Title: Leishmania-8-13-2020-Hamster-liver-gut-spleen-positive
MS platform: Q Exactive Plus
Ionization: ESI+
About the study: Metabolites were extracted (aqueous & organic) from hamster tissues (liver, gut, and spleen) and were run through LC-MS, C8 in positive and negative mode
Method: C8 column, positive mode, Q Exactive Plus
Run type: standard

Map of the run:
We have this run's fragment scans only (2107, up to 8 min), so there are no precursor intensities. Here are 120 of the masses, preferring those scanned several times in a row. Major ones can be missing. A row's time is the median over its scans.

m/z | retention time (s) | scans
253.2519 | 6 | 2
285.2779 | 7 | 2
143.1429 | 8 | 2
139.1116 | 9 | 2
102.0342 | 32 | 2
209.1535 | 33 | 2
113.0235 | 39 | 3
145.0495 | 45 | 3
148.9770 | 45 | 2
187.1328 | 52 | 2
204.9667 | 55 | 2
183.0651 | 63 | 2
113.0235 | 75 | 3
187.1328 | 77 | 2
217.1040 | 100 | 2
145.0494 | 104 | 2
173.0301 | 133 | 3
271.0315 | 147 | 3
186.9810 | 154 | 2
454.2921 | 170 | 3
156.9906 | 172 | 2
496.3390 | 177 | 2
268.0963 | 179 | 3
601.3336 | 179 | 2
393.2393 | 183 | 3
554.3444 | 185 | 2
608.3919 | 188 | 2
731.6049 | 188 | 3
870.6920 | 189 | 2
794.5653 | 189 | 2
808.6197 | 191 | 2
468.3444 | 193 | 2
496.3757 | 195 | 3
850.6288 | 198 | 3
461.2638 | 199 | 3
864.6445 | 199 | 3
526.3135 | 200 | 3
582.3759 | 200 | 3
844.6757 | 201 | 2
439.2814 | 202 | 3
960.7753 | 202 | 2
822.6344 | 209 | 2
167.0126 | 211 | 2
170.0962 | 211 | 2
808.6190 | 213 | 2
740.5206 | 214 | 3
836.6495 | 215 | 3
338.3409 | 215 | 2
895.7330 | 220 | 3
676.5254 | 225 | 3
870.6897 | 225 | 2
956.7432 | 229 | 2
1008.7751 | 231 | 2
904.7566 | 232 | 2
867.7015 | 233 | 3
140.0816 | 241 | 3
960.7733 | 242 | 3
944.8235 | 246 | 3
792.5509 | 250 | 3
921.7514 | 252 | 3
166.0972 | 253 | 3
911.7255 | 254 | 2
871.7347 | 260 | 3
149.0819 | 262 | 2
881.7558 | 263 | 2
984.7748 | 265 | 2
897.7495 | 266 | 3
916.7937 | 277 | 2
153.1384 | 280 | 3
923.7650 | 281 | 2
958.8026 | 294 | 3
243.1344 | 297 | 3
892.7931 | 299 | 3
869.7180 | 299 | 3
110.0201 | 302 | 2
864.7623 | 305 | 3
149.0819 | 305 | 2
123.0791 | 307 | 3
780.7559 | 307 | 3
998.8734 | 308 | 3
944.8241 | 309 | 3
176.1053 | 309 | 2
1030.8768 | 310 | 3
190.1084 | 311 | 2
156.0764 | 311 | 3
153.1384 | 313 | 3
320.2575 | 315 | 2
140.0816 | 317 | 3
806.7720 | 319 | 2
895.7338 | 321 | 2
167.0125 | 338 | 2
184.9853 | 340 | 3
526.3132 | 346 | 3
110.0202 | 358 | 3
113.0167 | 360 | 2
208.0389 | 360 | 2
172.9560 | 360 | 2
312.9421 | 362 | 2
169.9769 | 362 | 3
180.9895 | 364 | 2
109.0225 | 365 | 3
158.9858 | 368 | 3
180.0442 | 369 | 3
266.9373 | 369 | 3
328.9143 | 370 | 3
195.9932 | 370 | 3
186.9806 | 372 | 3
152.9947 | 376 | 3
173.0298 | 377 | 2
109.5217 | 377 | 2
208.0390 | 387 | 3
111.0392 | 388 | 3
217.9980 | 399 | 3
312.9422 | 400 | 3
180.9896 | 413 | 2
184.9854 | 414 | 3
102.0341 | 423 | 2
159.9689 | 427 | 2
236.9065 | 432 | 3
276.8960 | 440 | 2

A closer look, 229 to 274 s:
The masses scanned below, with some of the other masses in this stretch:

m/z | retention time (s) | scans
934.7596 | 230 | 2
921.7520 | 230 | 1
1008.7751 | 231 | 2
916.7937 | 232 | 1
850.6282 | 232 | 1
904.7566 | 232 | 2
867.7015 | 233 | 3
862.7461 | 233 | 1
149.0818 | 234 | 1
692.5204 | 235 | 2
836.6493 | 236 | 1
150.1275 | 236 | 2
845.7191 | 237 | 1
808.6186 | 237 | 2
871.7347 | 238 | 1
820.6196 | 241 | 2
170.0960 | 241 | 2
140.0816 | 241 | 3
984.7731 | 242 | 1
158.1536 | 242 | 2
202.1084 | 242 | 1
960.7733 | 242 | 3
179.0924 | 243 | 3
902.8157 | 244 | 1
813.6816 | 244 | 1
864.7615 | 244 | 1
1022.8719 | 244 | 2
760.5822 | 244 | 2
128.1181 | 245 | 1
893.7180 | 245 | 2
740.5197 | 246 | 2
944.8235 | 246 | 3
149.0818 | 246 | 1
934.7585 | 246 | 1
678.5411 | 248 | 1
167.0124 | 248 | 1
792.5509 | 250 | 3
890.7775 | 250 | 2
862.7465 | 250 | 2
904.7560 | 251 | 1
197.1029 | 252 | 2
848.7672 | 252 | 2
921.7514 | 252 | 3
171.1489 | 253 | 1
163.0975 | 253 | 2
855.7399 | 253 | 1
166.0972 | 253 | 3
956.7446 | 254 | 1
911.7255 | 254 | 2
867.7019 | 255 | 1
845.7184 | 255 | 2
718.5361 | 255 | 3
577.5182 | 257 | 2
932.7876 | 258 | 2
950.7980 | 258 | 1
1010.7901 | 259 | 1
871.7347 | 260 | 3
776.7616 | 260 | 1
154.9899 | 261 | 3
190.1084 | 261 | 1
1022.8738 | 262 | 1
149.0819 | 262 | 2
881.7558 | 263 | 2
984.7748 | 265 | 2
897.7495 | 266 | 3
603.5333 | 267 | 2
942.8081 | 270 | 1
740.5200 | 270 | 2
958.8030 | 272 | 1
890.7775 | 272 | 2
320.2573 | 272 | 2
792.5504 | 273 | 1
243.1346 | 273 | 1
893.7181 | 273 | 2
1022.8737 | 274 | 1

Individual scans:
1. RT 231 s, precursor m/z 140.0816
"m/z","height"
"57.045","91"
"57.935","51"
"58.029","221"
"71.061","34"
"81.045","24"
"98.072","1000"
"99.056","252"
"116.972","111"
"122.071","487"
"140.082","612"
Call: C6H10N3O+; most likely C6H9N3O as [M+H]+. No structure assigned. Confidence 0.99. Class: Organonitrogen compounds.
Peak formulas, by exact mass:
- 140.082 C6H10N3O+ (precursor)
- 122.071 C6H8N3+ loss of H2O
- 99.056 C4H7N2O+ loss of C2H3N
- 98.072 C4H8N3+ loss of C2H2O
- 58.029 C2H4NO+ loss of C4H6N2
- 57.045 C2H5N2+ loss of C4H5NO
Chance of each structure for C6H9N3O [M+H]+:
- N-(1-methylpyrazol-4-yl)acetamide, CC(=O)Nc1cnn(C)c1: 0.07
- N-(2-methyl-1H-imidazol-5-yl)acetamide, CC(=O)Nc1cnc(C)[nH]1: 0.06
- other: 0.87

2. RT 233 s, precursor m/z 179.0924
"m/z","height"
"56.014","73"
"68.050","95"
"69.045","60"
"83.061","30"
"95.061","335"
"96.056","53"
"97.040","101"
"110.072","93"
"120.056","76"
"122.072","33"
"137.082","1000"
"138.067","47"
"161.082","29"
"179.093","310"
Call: Composition C8H11N4O+; not identified further. Confidence 1.00. Class: Azoles.
Peak formulas, by exact mass:
- 179.093 C8H11N4O+ (precursor)
- 138.067 C6H8N3O+ loss of C2H3N
- 137.082 C6H9N4+ loss of C2H2O
- 120.056 C6H6N3+ loss of C2H5NO
- 110.072 C5H8N3+ loss of C3H3NO
- 97.040 C4H5N2O+ loss of C4H6N2
- 96.056 C4H6N3+ loss of C4H5NO
- 95.061 C5H7N2+ loss of C3H4N2O
- 69.045 C3H5N2+
- 68.050 C4H6N+
- 56.014 C2H2NO+

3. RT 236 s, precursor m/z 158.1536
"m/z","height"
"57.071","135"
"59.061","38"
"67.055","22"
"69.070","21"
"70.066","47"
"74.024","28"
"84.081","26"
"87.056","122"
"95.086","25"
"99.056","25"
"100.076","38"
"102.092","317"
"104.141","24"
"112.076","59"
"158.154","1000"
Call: C9H20NO+; most likely C9H19NO as [M+H]+. No structure assigned. Confidence 0.73.
Peak formulas, by exact mass:
- 158.154 C9H20NO+ (precursor)
- 102.092 C5H12NO+ loss of C4H8
- 100.076 C5H10NO+ loss of C4H10
- 95.086 C7H11+
- 84.081 C5H10N+ loss of C4H10O
- 70.066 C4H8N+ loss of C5H12O
- 69.070 C5H9+ loss of C4H11NO
- 67.055 C5H7+
- 57.071 C4H9+

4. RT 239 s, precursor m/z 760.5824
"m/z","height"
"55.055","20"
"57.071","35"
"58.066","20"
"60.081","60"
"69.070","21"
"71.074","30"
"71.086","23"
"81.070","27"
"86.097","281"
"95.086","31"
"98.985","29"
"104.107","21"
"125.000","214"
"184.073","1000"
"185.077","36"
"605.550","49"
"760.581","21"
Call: Lipid: PC 34:1 (C42H82NO8P, [M+H]+). Sum composition; the individual chains are not resolved.
Peak formulas, by exact mass:
- 760.581 C42H83NO8P+ (precursor)
- 605.550 C39H73O4+
- 184.073 C5H15NO4P+
- 125.000 C2H6O4P+
- 86.097 C5H12N+
- 60.081 C3H10N+

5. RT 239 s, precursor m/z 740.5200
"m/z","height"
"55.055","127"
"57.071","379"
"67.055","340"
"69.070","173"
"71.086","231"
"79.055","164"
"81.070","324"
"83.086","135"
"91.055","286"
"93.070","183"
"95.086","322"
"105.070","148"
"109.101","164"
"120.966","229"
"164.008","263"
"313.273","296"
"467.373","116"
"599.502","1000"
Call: phosphatidylethanolamine; PE 36:4; C41H74NO8P; [M+H]+. Sum composition; the individual chains are not resolved.
Peak formulas, by exact mass:
- 467.373 C28H51O5+
- 313.273 C19H37O3+
- 109.101 C8H13+
- 105.070 C8H9+
- 95.086 C7H11+
- 93.070 C7H9+
- 91.055 C7H7+
- 83.086 C6H11+
- 81.070 C6H9+
- 79.055 C6H7+
- 71.086 C5H11+
- 69.070 C5H9+
- 67.055 C5H7+
- 57.071 C4H9+
- 55.055 C4H7+

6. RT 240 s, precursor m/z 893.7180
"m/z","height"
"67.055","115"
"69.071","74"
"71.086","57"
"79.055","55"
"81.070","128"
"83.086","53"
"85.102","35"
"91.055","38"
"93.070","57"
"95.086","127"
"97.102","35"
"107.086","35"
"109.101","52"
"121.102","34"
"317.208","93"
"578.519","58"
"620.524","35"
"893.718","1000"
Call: Best ion formula, uncertain: C55H98NaO7+.
Peak formulas, by exact mass:
- 893.718 C55H98NaO7+ (precursor)
- 317.208 C18H30NaO3+
- 121.102 C9H13+
- 109.101 C8H13+
- 107.086 C8H11+
- 97.102 C7H13+
- 95.086 C7H11+
- 93.070 C7H9+
- 91.055 C7H7+
- 85.102 C6H13+
- 83.086 C6H11+
- 81.070 C6H9+
- 79.055 C6H7+
- 71.086 C5H11+
- 69.071 C5H9+
- 67.055 C5H7+

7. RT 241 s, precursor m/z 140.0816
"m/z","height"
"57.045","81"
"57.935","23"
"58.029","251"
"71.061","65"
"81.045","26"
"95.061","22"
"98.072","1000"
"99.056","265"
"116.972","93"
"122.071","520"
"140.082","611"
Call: C6H10N3O+; most likely C6H9N3O as [M+H]+. No structure assigned. Confidence 0.84.
Peak formulas, by exact mass:
- 140.082 C6H10N3O+ (precursor)
- 122.071 C6H8N3+ loss of H2O
- 99.056 C4H7N2O+ loss of C2H3N
- 98.072 C4H8N3+ loss of C2H2O
- 71.061 C3H7N2+ loss of C3H3NO
- 58.029 C2H4NO+ loss of C4H6N2
- 57.045 C2H5N2+ loss of C4H5NO

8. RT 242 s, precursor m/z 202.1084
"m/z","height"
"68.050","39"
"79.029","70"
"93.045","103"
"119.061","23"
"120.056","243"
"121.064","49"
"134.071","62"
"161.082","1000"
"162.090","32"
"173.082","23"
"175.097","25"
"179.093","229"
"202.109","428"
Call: Composition C10H12N5+; not identified further. Confidence 0.99.
Peak formulas, by exact mass:
- 202.109 C10H12N5+ (precursor)
- 161.082 C8H9N4+ loss of C2H3N
- 134.071 C7H8N3+ loss of C3H4N2
- 120.056 C6H6N3+ loss of C4H6N2
- 93.045 C5H5N2+
- 79.029 C4H3N2+

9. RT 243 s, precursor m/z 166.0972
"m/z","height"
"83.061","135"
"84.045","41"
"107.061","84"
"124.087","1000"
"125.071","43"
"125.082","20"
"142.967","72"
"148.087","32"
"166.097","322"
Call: C8H12N3O+; most likely C8H11N3O as [M+H]+. No structure assigned. Confidence 0.93.
Peak formulas, by exact mass:
- 166.097 C8H12N3O+ (precursor)
- 125.071 C6H9N2O+ loss of C2H3N
- 124.087 C6H10N3+ loss of C2H2O
- 107.061 C6H7N2+ loss of C2H5NO
- 84.045 C4H6NO+ loss of C4H6N2
- 83.061 C4H7N2+ loss of C4H5NO
Chance of each structure for C8H11N3O [M+H]+:
- N-(2,5-dimethylpyrimidin-4-yl)acetamide, CC(=O)Nc1nc(C)ncc1C (in silico): 0.07
- CC(=O)Nc1cnc(C)nc1C (in silico): 0.04
- other: 0.89

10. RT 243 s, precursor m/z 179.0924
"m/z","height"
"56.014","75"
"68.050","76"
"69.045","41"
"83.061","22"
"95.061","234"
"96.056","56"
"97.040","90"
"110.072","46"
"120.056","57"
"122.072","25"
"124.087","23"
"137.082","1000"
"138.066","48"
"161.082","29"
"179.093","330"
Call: Composition C8H11N4O+; not identified further. Confidence 1.00.
Peak formulas, by exact mass:
- 179.093 C8H11N4O+ (precursor)
- 138.066 C6H8N3O+ loss of C2H3N
- 137.082 C6H9N4+ loss of C2H2O
- 120.056 C6H6N3+ loss of C2H5NO
- 110.072 C5H8N3+ loss of C3H3NO
- 97.040 C4H5N2O+ loss of C4H6N2
- 96.056 C4H6N3+ loss of C4H5NO
- 95.061 C5H7N2+ loss of C3H4N2O
- 69.045 C3H5N2+
- 68.050 C4H6N+
- 56.014 C2H2NO+

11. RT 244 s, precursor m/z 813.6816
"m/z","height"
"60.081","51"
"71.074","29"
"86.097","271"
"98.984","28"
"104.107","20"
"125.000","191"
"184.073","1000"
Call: Fragments are those of a sphingomyelin. Mass fits SM 42:2;O2, C47H93N2O6P, as [M+H]+.
Peak formulas, by exact mass:
- 184.073 C5H15NO4P+
- 125.000 C2H6O4P+
- 86.097 C5H12N+
- 60.081 C3H10N+

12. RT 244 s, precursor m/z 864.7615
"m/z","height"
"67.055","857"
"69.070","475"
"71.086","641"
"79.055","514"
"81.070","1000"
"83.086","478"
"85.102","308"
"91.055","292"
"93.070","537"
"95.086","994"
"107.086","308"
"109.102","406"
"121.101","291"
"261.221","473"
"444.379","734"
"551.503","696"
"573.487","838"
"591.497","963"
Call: Best ion formula, uncertain: C53H102NO7+. Confidence 0.73.
Peak formulas, by exact mass:
- 261.221 C18H29O+
- 121.101 C9H13+
- 109.102 C8H13+
- 107.086 C8H11+
- 95.086 C7H11+
- 93.070 C7H9+
- 91.055 C7H7+
- 85.102 C6H13+
- 83.086 C6H11+
- 81.070 C6H9+
- 79.055 C6H7+
- 71.086 C5H11+
- 69.070 C5H9+
- 67.055 C5H7+

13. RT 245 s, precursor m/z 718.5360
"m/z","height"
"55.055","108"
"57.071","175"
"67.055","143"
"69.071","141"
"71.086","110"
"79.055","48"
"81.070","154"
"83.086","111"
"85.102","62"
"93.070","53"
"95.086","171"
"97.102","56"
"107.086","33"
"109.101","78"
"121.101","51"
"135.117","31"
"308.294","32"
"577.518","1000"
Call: [M+H]+ of PE 34:1, C39H76NO8P (rule-based lipid annotation).
Peak formulas, by exact mass:
- 577.518 C37H69O4+
- 121.101 C9H13+
- 109.101 C8H13+
- 97.102 C7H13+
- 95.086 C7H11+
- 93.070 C7H9+
- 85.102 C6H13+
- 83.086 C6H11+
- 81.070 C6H9+
- 79.055 C6H7+
- 71.086 C5H11+
- 69.071 C5H9+
- 67.055 C5H7+
- 57.071 C4H9+
- 55.055 C4H7+

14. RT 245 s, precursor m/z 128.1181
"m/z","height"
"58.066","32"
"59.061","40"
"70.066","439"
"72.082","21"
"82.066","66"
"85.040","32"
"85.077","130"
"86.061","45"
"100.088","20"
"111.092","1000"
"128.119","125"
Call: C6H14N3+; most likely C6H13N3 as [M+H]+. No structure assigned. Confidence 0.91.
Peak formulas, by exact mass:
- 128.119 C6H14N3+ (precursor)
- 111.092 C6H11N2+ loss of NH3
- 85.077 C4H9N2+ loss of C2H5N
- 82.066 C5H8N+ loss of CH6N2
- 70.066 C4H8N+ loss of C2H6N2
- 59.061 C2H7N2+ loss of C4H7N
Chance of each structure for C6H13N3 [M+H]+:
- 2-(2-methyl-4,5-dihydroimidazol-1-yl)ethanamine, CC1=NCCN1CCN: 0.23
- (2-methyl-1,4,5,6-tetrahydropyrimidin-6-yl)methanamine, CC1=NCCC(CN)N1: 0.06
- 2,6-dimethyl-1,4,5,6-tetrahydropyrimidin-4-amine, CC1=NC(N)CC(C)N1: 0.04
- other: 0.67

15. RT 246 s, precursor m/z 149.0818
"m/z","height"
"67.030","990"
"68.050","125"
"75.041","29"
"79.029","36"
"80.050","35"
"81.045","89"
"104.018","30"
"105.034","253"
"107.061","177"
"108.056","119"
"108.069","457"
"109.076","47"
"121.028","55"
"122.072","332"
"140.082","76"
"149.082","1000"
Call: Composition C7H9N4+; not identified further. Confidence 1.00.
Peak formulas, by exact mass:
- 149.082 C7H9N4+ (precursor)
- 122.072 C6H8N3+ loss of HCN
- 109.076 C6H9N2+ loss of CN2
- 108.069 C6H8N2+•
- 108.056 C5H6N3+ loss of C2H3N
- 107.061 C6H7N2+ loss of CH2N2
- 81.045 C4H5N2+ loss of C3H4N2
- 68.050 C4H6N+ loss of C3H3N3
- 67.030 C3H3N2+ loss of C4H6N2

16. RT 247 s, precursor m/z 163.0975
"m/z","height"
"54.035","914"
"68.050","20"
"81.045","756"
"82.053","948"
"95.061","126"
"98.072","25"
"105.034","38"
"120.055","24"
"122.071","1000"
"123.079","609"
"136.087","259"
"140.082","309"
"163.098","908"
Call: Composition C8H11N4+; not identified further. Confidence 1.00.
Peak formulas, by exact mass:
- 163.098 C8H11N4+ (precursor)
- 136.087 C7H10N3+ loss of HCN
- 123.079 C6H9N3+•
- 122.071 C6H8N3+ loss of C2H3N
- 95.061 C5H7N2+ loss of C3H4N2
- 81.045 C4H5N2+ loss of C4H6N2
- 54.035 C3H4N+

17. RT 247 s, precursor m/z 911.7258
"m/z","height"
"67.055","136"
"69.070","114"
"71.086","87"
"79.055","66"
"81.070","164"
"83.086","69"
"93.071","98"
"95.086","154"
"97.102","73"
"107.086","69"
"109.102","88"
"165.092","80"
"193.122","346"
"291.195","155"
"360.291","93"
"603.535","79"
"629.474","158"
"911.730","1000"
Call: Best ion formula, uncertain: C55H100NaO8+.
Peak formulas, by exact mass:
- 911.730 C55H100NaO8+ (precursor)
- 629.474 C37H66NaO6+
- 291.195 C16H28NaO3+
- 193.122 C12H17O2+
- 165.092 C10H13O2+
- 109.102 C8H13+
- 107.086 C8H11+
- 97.102 C7H13+
- 95.086 C7H11+
- 93.071 C7H9+
- 83.086 C6H11+
- 81.070 C6H9+
- 79.055 C6H7+
- 71.086 C5H11+
- 69.070 C5H9+
- 67.055 C5H7+

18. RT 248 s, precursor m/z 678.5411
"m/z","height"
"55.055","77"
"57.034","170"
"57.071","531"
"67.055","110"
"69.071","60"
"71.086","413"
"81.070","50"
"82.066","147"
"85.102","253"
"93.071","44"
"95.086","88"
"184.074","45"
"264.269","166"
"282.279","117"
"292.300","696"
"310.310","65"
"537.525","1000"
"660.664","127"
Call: Likely the lipid PE O-32:0 (C37H76NO7P, [M+H]+). Confidence 0.86.
Peak formulas, by exact mass:
- 537.525 C35H69O3+
- 292.300 C20H38N+
- 282.279 C18H36NO+
- 264.269 C18H34N+
- 184.074 C5H15NO4P+
- 95.086 C7H11+
- 93.071 C7H9+
- 85.102 C6H13+
- 82.066 C5H8N+
- 81.070 C6H9+
- 71.086 C5H11+
- 69.071 C5H9+
- 67.055 C5H7+
- 57.071 C4H9+
- 57.034 C3H5O+
- 55.055 C4H7+

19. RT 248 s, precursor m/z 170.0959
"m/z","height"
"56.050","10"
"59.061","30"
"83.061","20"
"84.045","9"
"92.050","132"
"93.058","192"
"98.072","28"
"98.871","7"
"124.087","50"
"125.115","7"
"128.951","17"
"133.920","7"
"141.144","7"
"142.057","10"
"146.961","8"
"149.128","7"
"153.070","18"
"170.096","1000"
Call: Composition C12H12N+; not identified further. Confidence 1.00.
Peak formulas, by exact mass:
- 170.096 C12H12N+ (precursor)
- 153.070 C12H9+ loss of NH3
- 93.058 C6H7N+•
- 92.050 C6H6N+ loss of C6H6
- 56.050 C3H6N+

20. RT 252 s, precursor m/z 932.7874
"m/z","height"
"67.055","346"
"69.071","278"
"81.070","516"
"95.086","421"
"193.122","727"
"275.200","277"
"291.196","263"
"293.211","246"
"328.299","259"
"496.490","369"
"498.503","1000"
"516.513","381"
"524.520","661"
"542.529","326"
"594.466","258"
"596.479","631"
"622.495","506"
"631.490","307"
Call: Small ions: 95.086 C7H11+, 81.070 C6H9+, 69.071 C5H9+, 67.055 C5H7+.

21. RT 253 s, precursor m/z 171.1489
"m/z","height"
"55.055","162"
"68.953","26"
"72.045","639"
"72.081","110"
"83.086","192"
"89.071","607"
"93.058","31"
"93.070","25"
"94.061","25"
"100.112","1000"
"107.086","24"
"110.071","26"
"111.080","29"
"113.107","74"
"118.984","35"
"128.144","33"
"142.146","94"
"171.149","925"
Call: C9H19N2O+; most likely C9H18N2O as [M+H]+. No structure assigned. Confidence 0.76.
Peak formulas, by exact mass:
- 171.149 C9H19N2O+ (precursor)
- 113.107 C6H13N2+ loss of C3H6O
- 100.112 C6H14N+ loss of C3H5NO
- 89.071 C3H9N2O+ loss of C6H10
- 83.086 C6H11+ loss of C3H8N2O
- 72.081 C4H10N+ loss of C5H9NO
- 72.045 C3H6NO+ loss of C6H13N
- 55.055 C4H7+

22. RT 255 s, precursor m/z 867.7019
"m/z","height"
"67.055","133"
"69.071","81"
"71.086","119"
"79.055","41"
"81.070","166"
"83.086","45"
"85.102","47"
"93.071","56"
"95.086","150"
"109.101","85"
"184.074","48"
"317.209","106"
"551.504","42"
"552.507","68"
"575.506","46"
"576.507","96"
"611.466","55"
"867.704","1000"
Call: Best ion formula, uncertain: C53H96NaO7+. Confidence 0.61.
Peak formulas, by exact mass:
- 867.704 C53H96NaO7+ (precursor)
- 611.466 C37H64NaO5+
- 575.506 C37H67O4+
- 317.209 C18H30NaO3+
- 109.101 C8H13+
- 95.086 C7H11+
- 93.071 C7H9+
- 85.102 C6H13+
- 83.086 C6H11+
- 81.070 C6H9+
- 79.055 C6H7+
- 71.086 C5H11+
- 69.071 C5H9+
- 67.055 C5H7+

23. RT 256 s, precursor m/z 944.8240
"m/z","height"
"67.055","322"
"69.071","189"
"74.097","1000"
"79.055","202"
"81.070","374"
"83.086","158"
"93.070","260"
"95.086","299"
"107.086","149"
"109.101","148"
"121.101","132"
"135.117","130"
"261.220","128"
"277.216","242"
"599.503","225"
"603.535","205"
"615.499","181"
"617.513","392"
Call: Small ions: 135.117 C10H15+, 121.101 C9H13+, 109.101 C8H13+, 107.086 C8H11+, 95.086 C7H11+, 93.070 C7H9+, 83.086 C6H11+, 81.070 C6H9+, 79.055 C6H7+, 74.097 C4H12N+, 69.071 C5H9+, 67.055 C5H7+.

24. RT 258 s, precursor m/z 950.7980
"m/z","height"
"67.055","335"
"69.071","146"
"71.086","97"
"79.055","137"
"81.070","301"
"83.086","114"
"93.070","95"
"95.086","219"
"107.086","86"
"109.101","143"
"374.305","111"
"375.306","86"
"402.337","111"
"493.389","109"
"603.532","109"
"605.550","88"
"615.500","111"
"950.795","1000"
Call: Small ions: 109.101 C8H13+, 107.086 C8H11+, 95.086 C7H11+, 93.070 C7H9+, 83.086 C6H11+, 81.070 C6H9+, 79.055 C6H7+, 71.086 C5H11+, 69.071 C5H9+, 67.055 C5H7+.

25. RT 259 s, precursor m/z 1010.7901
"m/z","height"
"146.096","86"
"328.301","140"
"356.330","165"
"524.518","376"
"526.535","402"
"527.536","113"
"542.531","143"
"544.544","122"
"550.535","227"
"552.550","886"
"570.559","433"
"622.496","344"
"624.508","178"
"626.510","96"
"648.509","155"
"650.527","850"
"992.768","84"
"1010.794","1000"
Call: No confident match or formula.

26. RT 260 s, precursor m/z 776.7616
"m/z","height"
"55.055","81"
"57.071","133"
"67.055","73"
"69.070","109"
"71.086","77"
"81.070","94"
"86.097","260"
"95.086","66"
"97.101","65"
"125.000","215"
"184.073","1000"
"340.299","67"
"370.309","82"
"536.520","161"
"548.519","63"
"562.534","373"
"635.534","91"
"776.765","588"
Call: Small ions: 97.101 C7H13+, 95.086 C7H11+, 86.097 C5H12N+, 81.070 C6H9+, 71.086 C5H11+, 69.070 C5H9+, 67.055 C5H7+, 57.071 C4H9+, 55.055 C4H7+.

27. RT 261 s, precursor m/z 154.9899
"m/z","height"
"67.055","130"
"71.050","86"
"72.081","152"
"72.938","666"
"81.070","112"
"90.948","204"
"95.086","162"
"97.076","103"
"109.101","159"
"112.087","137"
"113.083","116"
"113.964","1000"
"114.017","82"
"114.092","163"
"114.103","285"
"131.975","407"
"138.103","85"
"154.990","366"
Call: Probably not a sample metabolite as such: iron adduct ion, FeC4H7N2O+. Confidence 0.93.

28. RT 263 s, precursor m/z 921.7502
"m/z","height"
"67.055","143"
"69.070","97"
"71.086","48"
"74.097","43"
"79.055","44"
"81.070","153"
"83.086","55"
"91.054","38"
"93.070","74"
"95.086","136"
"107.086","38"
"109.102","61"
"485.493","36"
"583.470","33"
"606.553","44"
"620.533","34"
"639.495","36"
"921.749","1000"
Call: Small ions: 109.102 C8H13+, 107.086 C8H11+, 95.086 C7H11+, 93.070 C7H9+, 91.054 C7H7+, 83.086 C6H11+, 81.070 C6H9+, 79.055 C6H7+, 74.097 C4H12N+, 71.086 C5H11+, 69.070 C5H9+, 67.055 C5H7+.

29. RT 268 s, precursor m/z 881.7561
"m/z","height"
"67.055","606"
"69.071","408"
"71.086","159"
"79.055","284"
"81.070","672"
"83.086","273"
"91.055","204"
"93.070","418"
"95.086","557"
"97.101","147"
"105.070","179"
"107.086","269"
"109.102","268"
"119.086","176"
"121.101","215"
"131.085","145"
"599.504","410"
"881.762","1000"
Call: Best ion formula, uncertain: C55H102NaO6+.
Peak formulas, by exact mass:
- 881.762 C55H102NaO6+ (precursor)
- 131.085 C10H11+
- 121.101 C9H13+
- 119.086 C9H11+
- 109.102 C8H13+
- 107.086 C8H11+
- 105.070 C8H9+
- 97.101 C7H13+
- 95.086 C7H11+
- 93.070 C7H9+
- 91.055 C7H7+
- 83.086 C6H11+
- 81.070 C6H9+
- 79.055 C6H7+
- 71.086 C5H11+
- 69.071 C5H9+
- 67.055 C5H7+

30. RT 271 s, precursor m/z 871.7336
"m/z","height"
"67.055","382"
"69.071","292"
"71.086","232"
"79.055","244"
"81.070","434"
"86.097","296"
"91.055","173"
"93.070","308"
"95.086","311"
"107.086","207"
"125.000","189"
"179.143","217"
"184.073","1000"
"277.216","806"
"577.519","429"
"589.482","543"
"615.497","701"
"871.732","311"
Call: Small ions: 107.086 C8H11+, 95.086 C7H11+, 93.070 C7H9+, 91.055 C7H7+, 86.097 C5H12N+, 81.070 C6H9+, 79.055 C6H7+, 71.086 C5H11+, 69.071 C5H9+, 67.055 C5H7+.

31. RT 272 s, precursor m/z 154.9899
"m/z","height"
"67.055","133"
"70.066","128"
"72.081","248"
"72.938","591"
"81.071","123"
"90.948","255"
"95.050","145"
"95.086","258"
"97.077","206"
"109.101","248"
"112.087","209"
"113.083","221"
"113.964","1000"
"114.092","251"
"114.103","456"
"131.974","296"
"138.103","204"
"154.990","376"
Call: Probably not a sample metabolite as such: iron adduct ion, FeC4H7N2O+. Confidence 0.93.

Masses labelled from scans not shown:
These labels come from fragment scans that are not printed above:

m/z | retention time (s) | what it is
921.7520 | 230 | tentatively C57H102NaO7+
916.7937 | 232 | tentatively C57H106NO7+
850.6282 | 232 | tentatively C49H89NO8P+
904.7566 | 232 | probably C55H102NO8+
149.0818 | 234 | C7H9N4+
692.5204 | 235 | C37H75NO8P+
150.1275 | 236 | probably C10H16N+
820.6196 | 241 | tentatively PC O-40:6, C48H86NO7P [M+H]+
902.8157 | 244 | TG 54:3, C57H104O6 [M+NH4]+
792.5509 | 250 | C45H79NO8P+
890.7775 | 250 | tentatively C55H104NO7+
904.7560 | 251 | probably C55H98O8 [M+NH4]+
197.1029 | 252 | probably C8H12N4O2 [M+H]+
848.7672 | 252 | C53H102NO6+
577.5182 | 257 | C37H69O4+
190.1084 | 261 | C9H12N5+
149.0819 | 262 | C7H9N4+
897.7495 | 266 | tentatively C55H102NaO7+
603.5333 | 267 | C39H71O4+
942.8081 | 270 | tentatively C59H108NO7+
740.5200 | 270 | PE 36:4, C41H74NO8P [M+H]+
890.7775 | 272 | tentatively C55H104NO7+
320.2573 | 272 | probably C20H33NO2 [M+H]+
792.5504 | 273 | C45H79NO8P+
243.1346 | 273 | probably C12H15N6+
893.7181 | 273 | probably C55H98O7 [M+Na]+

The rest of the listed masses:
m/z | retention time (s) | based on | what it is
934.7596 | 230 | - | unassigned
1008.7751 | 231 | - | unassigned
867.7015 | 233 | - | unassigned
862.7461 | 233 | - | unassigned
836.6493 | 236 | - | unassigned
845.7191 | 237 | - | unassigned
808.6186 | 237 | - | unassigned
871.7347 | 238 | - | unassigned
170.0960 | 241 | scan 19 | C12H12N+
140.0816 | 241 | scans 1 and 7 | probably C6H9N3O [M+H]+
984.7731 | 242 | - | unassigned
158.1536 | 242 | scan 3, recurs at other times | probably C9H19NO [M+H]+ (perhaps background, or a peak's tail)
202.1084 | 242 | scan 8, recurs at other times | C10H12N5+ (perhaps background, or a peak's tail)
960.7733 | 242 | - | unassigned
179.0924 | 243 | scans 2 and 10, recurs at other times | C8H11N4O+ (perhaps background, or a peak's tail)
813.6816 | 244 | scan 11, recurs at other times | SM 42:2;O2, C47H93N2O6P [M+H]+ (perhaps background, or a peak's tail)
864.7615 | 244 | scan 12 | tentatively C53H102NO7+
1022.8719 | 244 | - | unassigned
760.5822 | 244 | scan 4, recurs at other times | PC 34:1, C42H82NO8P [M+H]+ (perhaps background, or a peak's tail)
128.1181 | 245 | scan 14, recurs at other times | probably C6H13N3 [M+H]+ (perhaps background, or a peak's tail)
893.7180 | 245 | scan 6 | tentatively C55H98NaO7+
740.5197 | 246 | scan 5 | PE 36:4, C41H74NO8P [M+H]+
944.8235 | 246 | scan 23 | unassigned
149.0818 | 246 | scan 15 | C7H9N4+
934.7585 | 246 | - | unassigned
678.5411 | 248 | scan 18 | likely PE O-32:0, C37H76NO7P [M+H]+
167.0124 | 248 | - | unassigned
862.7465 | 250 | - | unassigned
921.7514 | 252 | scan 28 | unassigned
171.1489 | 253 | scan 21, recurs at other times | probably C9H18N2O [M+H]+ (perhaps background, or a peak's tail)
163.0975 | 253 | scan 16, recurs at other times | C8H11N4+ (perhaps background, or a peak's tail)
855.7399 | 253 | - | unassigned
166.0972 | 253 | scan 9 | probably C8H11N3O [M+H]+
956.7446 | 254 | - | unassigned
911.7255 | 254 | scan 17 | tentatively C55H100NaO8+
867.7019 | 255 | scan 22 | tentatively C53H96NaO7+
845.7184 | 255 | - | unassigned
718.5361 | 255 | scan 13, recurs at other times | PE 34:1, C39H76NO8P [M+H]+ (perhaps background, or a peak's tail)
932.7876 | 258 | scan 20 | unassigned
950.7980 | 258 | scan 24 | unassigned
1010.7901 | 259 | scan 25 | unassigned
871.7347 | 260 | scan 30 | unassigned
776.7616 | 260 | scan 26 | unassigned
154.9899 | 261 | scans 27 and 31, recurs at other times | probably an iron adduct ion (perhaps background, or a peak's tail)
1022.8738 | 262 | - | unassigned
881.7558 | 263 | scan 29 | tentatively C55H102NaO6+
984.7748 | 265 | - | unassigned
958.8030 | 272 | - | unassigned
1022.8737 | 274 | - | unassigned